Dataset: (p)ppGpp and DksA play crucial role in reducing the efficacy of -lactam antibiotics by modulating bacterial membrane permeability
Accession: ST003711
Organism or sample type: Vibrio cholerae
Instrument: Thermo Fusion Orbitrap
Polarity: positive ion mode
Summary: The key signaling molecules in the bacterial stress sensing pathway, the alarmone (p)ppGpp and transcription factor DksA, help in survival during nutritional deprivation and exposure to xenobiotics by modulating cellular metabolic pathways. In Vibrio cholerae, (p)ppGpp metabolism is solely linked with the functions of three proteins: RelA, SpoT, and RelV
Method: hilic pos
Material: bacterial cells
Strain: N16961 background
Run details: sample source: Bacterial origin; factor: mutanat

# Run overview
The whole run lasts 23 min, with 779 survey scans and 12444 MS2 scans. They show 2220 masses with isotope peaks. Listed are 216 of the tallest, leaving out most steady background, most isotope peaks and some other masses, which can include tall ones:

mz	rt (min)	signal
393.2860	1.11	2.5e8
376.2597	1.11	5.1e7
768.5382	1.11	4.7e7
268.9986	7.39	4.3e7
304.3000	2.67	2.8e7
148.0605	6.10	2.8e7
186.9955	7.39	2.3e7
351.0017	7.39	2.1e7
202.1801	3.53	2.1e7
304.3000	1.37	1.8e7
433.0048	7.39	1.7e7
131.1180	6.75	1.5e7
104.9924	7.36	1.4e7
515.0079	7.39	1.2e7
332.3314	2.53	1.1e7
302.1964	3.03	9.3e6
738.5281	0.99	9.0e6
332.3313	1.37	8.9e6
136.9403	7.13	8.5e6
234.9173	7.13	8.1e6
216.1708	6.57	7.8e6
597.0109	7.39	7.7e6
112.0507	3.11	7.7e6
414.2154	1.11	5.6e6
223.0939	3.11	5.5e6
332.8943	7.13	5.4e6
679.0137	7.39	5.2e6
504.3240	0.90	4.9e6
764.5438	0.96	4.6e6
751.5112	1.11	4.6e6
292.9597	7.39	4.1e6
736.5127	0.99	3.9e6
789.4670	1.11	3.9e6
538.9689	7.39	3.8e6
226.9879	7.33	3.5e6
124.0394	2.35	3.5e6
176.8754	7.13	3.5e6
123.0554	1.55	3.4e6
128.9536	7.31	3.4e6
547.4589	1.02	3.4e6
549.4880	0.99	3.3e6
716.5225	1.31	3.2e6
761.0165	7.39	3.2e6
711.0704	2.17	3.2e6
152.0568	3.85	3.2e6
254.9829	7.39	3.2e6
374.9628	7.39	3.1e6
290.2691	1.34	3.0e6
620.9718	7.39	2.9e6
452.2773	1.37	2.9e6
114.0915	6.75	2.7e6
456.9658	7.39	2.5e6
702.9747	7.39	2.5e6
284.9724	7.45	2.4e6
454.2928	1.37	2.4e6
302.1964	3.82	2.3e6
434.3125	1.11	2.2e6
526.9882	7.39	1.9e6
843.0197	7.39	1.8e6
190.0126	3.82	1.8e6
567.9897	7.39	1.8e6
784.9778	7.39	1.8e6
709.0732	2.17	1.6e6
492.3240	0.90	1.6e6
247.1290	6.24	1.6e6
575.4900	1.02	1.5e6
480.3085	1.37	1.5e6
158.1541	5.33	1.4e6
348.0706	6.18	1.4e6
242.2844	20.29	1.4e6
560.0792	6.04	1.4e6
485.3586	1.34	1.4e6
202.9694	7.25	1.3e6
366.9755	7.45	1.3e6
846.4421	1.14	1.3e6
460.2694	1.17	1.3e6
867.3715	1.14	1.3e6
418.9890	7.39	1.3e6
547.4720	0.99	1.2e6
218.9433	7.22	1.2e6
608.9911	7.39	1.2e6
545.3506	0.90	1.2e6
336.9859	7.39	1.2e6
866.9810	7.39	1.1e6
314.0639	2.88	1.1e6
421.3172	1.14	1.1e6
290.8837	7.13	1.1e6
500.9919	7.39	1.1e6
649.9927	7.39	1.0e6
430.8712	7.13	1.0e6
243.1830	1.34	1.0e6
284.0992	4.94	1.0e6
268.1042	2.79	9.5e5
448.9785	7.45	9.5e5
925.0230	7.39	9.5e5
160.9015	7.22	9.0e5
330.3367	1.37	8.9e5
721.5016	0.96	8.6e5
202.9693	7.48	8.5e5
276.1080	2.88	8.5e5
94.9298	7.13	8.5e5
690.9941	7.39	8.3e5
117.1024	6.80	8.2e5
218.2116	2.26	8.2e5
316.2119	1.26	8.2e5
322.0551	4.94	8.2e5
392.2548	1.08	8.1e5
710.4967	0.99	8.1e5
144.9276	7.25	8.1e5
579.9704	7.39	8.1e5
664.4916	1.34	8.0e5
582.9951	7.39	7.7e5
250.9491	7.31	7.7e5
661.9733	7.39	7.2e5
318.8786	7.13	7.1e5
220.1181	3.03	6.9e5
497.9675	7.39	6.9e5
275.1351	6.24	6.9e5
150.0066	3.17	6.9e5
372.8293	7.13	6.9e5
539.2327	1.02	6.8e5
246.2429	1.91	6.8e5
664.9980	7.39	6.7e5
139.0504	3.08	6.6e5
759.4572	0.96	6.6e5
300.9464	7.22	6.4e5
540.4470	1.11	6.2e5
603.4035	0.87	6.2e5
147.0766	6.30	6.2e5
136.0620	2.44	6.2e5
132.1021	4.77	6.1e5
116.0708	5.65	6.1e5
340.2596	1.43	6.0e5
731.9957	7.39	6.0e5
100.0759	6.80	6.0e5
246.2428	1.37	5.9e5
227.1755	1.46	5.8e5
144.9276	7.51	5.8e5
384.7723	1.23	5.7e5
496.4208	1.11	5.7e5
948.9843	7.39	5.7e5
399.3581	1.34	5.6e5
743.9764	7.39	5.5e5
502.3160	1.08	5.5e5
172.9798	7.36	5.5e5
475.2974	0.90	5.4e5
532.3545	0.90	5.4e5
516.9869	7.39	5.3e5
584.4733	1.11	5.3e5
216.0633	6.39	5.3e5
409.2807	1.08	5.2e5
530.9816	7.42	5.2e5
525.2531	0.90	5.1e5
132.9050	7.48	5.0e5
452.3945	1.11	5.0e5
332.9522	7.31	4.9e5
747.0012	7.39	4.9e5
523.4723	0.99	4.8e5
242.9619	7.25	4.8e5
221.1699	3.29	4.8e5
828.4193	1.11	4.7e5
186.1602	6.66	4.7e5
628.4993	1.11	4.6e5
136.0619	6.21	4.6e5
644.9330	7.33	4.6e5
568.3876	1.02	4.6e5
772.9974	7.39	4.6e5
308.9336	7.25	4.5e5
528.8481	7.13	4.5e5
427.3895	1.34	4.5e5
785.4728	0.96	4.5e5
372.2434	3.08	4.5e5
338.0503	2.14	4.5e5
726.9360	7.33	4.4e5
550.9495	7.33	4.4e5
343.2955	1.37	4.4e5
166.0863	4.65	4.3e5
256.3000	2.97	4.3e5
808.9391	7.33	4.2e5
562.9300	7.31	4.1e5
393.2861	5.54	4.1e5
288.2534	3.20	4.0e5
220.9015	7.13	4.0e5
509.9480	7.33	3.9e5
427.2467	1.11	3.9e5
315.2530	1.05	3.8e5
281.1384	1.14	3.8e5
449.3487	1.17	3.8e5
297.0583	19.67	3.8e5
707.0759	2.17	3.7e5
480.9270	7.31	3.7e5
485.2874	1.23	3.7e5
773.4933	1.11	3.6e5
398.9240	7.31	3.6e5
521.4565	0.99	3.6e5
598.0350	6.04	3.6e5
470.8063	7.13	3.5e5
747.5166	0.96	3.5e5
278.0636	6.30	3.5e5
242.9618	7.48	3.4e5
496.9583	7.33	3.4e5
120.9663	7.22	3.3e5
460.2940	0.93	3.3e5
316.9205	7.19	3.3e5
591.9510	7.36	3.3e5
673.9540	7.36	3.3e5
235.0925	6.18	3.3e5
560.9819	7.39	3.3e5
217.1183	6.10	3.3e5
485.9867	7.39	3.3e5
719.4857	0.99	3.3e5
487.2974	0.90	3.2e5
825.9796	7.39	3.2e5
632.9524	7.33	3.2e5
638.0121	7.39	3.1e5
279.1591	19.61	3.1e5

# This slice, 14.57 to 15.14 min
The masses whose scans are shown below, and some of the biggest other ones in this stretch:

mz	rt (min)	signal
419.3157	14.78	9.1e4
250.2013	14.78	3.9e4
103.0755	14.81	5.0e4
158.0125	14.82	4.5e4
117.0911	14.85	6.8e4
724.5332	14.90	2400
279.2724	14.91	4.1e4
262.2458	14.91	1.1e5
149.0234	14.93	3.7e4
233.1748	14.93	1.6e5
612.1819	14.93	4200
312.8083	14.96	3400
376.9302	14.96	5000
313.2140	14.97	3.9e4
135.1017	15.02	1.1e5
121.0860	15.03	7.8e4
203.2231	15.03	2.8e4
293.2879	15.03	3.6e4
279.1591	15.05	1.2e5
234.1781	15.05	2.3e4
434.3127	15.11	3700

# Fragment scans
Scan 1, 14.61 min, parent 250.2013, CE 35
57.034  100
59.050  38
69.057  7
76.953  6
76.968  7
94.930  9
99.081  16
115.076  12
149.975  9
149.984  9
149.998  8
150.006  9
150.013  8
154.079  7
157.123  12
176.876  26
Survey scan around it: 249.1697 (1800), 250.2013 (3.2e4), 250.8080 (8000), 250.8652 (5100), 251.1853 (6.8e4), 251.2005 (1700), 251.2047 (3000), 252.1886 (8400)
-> Composition C12H28NO4+; not identified further. Another ion of the same compound would help confirm this. Confidence 0.97.
Peak assignments:
m/z 157.123 C9H17O2+
m/z 115.076 C6H11O2+
m/z 99.081 C6H11O+
m/z 59.050 C3H7O+ (C9H21NO3 lost)
m/z 57.034 C3H5O+

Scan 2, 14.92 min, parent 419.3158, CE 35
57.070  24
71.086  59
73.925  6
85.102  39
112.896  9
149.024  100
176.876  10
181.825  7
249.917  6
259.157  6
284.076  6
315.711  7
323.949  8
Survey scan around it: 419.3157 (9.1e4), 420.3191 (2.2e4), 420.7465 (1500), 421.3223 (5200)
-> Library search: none. Tentative formulas, best first: C26H43O4+, score 0.78. Top candidate: [M+H]+ of C26H42O4. Assuming C26H43O4+: fragment formulas: 149.024 C8H5O3+, 85.102 C6H13+, 71.086 C5H11+, 57.070 C4H9+.

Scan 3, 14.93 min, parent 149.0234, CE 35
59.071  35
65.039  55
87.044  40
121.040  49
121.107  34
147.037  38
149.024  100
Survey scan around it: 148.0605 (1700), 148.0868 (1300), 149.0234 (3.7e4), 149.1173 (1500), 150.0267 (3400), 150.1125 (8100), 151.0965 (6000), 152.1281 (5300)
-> Composition C8H5O3+; not identified further. May be an in-source fragment. Much of the strong signal is not assigned to this ion.

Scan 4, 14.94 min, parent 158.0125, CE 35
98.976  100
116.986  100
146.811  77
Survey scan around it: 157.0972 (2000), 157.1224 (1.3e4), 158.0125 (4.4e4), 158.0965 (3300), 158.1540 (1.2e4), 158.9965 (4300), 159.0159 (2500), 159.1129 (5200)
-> Likely calcium adduct ion: CaC4H8NO3+. A better scan would help confirm this. Confidence 0.85.

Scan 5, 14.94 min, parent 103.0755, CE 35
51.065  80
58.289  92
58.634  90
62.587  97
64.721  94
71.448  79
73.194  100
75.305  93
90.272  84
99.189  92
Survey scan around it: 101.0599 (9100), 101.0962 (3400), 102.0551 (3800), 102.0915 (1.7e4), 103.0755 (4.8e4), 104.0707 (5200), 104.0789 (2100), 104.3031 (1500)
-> Tentative composition C5H11O2+. A better scan would help confirm this. Much of the strong signal is not assigned to this ion.

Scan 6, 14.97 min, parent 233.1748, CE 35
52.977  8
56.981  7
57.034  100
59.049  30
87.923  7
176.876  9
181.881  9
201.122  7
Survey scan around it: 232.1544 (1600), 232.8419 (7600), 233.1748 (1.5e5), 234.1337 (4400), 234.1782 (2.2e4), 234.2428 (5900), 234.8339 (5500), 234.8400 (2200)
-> Composition C12H25O4+; not identified further. A better scan would help confirm this. Confidence 0.95.
Peak assignments:
m/z 59.049 C3H7O+ (C9H18O3 lost)
m/z 57.034 C3H5O+ (C9H20O3 lost)

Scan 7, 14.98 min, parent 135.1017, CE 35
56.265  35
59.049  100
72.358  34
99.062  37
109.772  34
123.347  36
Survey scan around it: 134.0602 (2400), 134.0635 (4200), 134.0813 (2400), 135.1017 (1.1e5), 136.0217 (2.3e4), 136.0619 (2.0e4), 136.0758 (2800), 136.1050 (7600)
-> Composition C6H15O3+; not identified further. A better scan would help confirm this. Much of the strong signal is not assigned to this ion.

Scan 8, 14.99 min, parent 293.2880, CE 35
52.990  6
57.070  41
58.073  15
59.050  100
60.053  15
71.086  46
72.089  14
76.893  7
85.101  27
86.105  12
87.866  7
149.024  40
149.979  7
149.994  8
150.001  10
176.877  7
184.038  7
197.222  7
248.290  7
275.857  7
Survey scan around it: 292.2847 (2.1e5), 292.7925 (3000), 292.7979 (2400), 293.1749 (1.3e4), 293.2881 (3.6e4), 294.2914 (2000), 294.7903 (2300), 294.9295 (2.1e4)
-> C16H38NO3+; most likely C16H34O3 as [M+NH4]+. No structure assigned. The selected precursor is its M+1 isotope peak. Confidence 0.89.

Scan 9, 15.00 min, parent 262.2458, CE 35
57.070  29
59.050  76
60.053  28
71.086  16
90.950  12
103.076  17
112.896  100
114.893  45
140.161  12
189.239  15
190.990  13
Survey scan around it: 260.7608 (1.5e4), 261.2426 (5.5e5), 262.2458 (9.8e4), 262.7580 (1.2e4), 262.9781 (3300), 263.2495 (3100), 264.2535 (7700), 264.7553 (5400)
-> Composition C15H33O3+; not identified further. The selected precursor is its M+1 isotope peak.

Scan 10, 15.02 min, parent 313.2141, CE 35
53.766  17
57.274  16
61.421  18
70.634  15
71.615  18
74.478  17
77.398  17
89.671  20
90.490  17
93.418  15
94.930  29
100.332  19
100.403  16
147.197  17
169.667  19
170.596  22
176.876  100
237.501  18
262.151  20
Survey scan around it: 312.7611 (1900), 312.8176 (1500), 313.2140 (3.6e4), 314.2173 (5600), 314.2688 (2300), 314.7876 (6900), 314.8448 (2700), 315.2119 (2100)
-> Composition C16H34KO3+; not identified further. Another ion of the same compound would help confirm this. Much of the strong signal is not assigned to this ion.

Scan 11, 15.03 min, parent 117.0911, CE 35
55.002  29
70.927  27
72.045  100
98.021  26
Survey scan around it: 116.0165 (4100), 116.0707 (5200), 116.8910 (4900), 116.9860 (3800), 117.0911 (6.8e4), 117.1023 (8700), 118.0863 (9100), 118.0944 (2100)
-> C6H13O2+; most likely C6H12O2 as [M+H]+. No structure assigned. Much of the strong signal is not assigned to this ion.

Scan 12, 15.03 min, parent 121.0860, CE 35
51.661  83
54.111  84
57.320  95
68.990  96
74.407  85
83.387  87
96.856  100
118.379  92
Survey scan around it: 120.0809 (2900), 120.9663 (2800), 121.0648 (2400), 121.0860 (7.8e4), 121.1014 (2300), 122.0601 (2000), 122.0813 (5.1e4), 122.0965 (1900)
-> Tentative composition C5H13O3+. A better scan would help confirm this. Much of the strong signal is not assigned to this ion.

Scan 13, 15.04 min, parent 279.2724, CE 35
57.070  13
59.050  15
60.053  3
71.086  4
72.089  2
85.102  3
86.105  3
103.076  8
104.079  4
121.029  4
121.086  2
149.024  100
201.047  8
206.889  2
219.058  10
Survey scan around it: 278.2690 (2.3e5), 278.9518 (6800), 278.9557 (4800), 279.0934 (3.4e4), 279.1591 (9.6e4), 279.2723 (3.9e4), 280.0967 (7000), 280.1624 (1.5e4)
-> Composition C15H36NO3+; not identified further. The selected precursor is its M+1 isotope peak. The spectrum may be mixed.

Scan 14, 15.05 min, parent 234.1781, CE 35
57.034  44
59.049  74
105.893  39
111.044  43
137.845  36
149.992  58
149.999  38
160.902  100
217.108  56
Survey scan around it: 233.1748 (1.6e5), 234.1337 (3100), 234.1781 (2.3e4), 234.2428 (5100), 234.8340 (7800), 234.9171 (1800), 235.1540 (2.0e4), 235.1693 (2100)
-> Composition C12H25O4+; not identified further. The selected precursor is its M+1 isotope peak.

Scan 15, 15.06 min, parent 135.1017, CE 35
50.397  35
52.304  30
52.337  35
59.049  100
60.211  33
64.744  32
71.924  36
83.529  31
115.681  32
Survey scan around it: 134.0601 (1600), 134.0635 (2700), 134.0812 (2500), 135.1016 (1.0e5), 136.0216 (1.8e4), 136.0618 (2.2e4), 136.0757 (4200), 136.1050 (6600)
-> Composition C6H15O3+; not identified further. A better scan would help confirm this. Much of the strong signal is not assigned to this ion.

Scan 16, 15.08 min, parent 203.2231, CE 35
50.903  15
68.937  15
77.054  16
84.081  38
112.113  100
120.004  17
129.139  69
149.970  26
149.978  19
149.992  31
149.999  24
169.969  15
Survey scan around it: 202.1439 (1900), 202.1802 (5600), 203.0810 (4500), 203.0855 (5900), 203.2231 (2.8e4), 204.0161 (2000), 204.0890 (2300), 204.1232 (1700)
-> C10H27N4+; most likely C10H26N4 as [M+H]+. No structure assigned. Much of the strong signal is not assigned to this ion.

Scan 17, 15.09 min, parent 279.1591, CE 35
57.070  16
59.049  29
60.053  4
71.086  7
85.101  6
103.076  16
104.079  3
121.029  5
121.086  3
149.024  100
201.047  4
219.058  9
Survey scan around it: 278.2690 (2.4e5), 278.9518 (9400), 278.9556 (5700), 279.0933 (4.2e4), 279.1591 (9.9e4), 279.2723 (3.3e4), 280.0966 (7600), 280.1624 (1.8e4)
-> C16H23O4+; most likely C16H22O4 as [M+H]+. No structure assigned. Confidence 0.87. Likely class: Benzene and substituted derivatives.
Peak assignments:
m/z 149.024 C8H5O3+ (C8H18O lost)
m/z 121.029 C7H5O2+ (C9H18O2 lost)
m/z 103.076 C5H11O2+ (C11H12O2 lost)
m/z 85.101 C6H13+ (C10H10O4 lost)
m/z 71.086 C5H11+
m/z 59.049 C3H7O+
m/z 57.070 C4H9+

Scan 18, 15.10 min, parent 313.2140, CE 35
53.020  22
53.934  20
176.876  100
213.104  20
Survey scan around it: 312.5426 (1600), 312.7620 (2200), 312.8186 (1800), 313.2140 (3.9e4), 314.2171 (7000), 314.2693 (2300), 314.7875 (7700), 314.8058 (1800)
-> Composition C16H34KO3+; not identified further. Another ion of the same compound would help confirm this. Much of the strong signal is not assigned to this ion.

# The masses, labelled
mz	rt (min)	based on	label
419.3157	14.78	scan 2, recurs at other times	unknown (perhaps background, or a peak's tail)
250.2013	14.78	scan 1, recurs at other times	probably C12H28NO4+ (perhaps background, or a peak's tail)
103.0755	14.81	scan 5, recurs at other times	tentatively C5H11O2+ (the spectrum may be mixed) (perhaps background, or a peak's tail)
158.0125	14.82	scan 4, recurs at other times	probably a calcium adduct ion (perhaps background, or a peak's tail)
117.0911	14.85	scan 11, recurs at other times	probably C6H12O2 [M+H]+ (the spectrum may be mixed) (perhaps background, or a peak's tail)
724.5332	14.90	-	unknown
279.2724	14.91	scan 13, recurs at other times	perhaps an isotope peak of C15H36NO3+ (perhaps background, or a peak's tail)
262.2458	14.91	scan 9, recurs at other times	perhaps an isotope peak of C15H33O3+ (perhaps background, or a peak's tail)
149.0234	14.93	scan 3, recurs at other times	probably C8H5O3+ (the spectrum may be mixed) (perhaps background, or a peak's tail)
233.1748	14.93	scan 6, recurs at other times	probably C12H25O4+ (perhaps background, or a peak's tail)
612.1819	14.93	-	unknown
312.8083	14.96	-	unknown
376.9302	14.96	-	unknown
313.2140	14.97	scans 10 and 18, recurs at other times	probably C16H34KO3+ (the spectrum may be mixed) (perhaps background, or a peak's tail)
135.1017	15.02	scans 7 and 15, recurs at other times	probably C6H15O3+ (the spectrum may be mixed) (perhaps background, or a peak's tail)
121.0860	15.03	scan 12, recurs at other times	tentatively C5H13O3+ (the spectrum may be mixed) (perhaps background, or a peak's tail)
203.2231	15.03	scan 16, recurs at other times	probably C10H26N4 [M+H]+ (the spectrum may be mixed) (perhaps background, or a peak's tail)
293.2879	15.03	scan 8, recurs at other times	perhaps an isotope peak of C16H38NO3+ (perhaps background, or a peak's tail)
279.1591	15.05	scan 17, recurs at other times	probably C16H22O4 [M+H]+ (perhaps background, or a peak's tail)
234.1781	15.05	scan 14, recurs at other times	perhaps an isotope peak of C12H25O4+ (perhaps background, or a peak's tail)
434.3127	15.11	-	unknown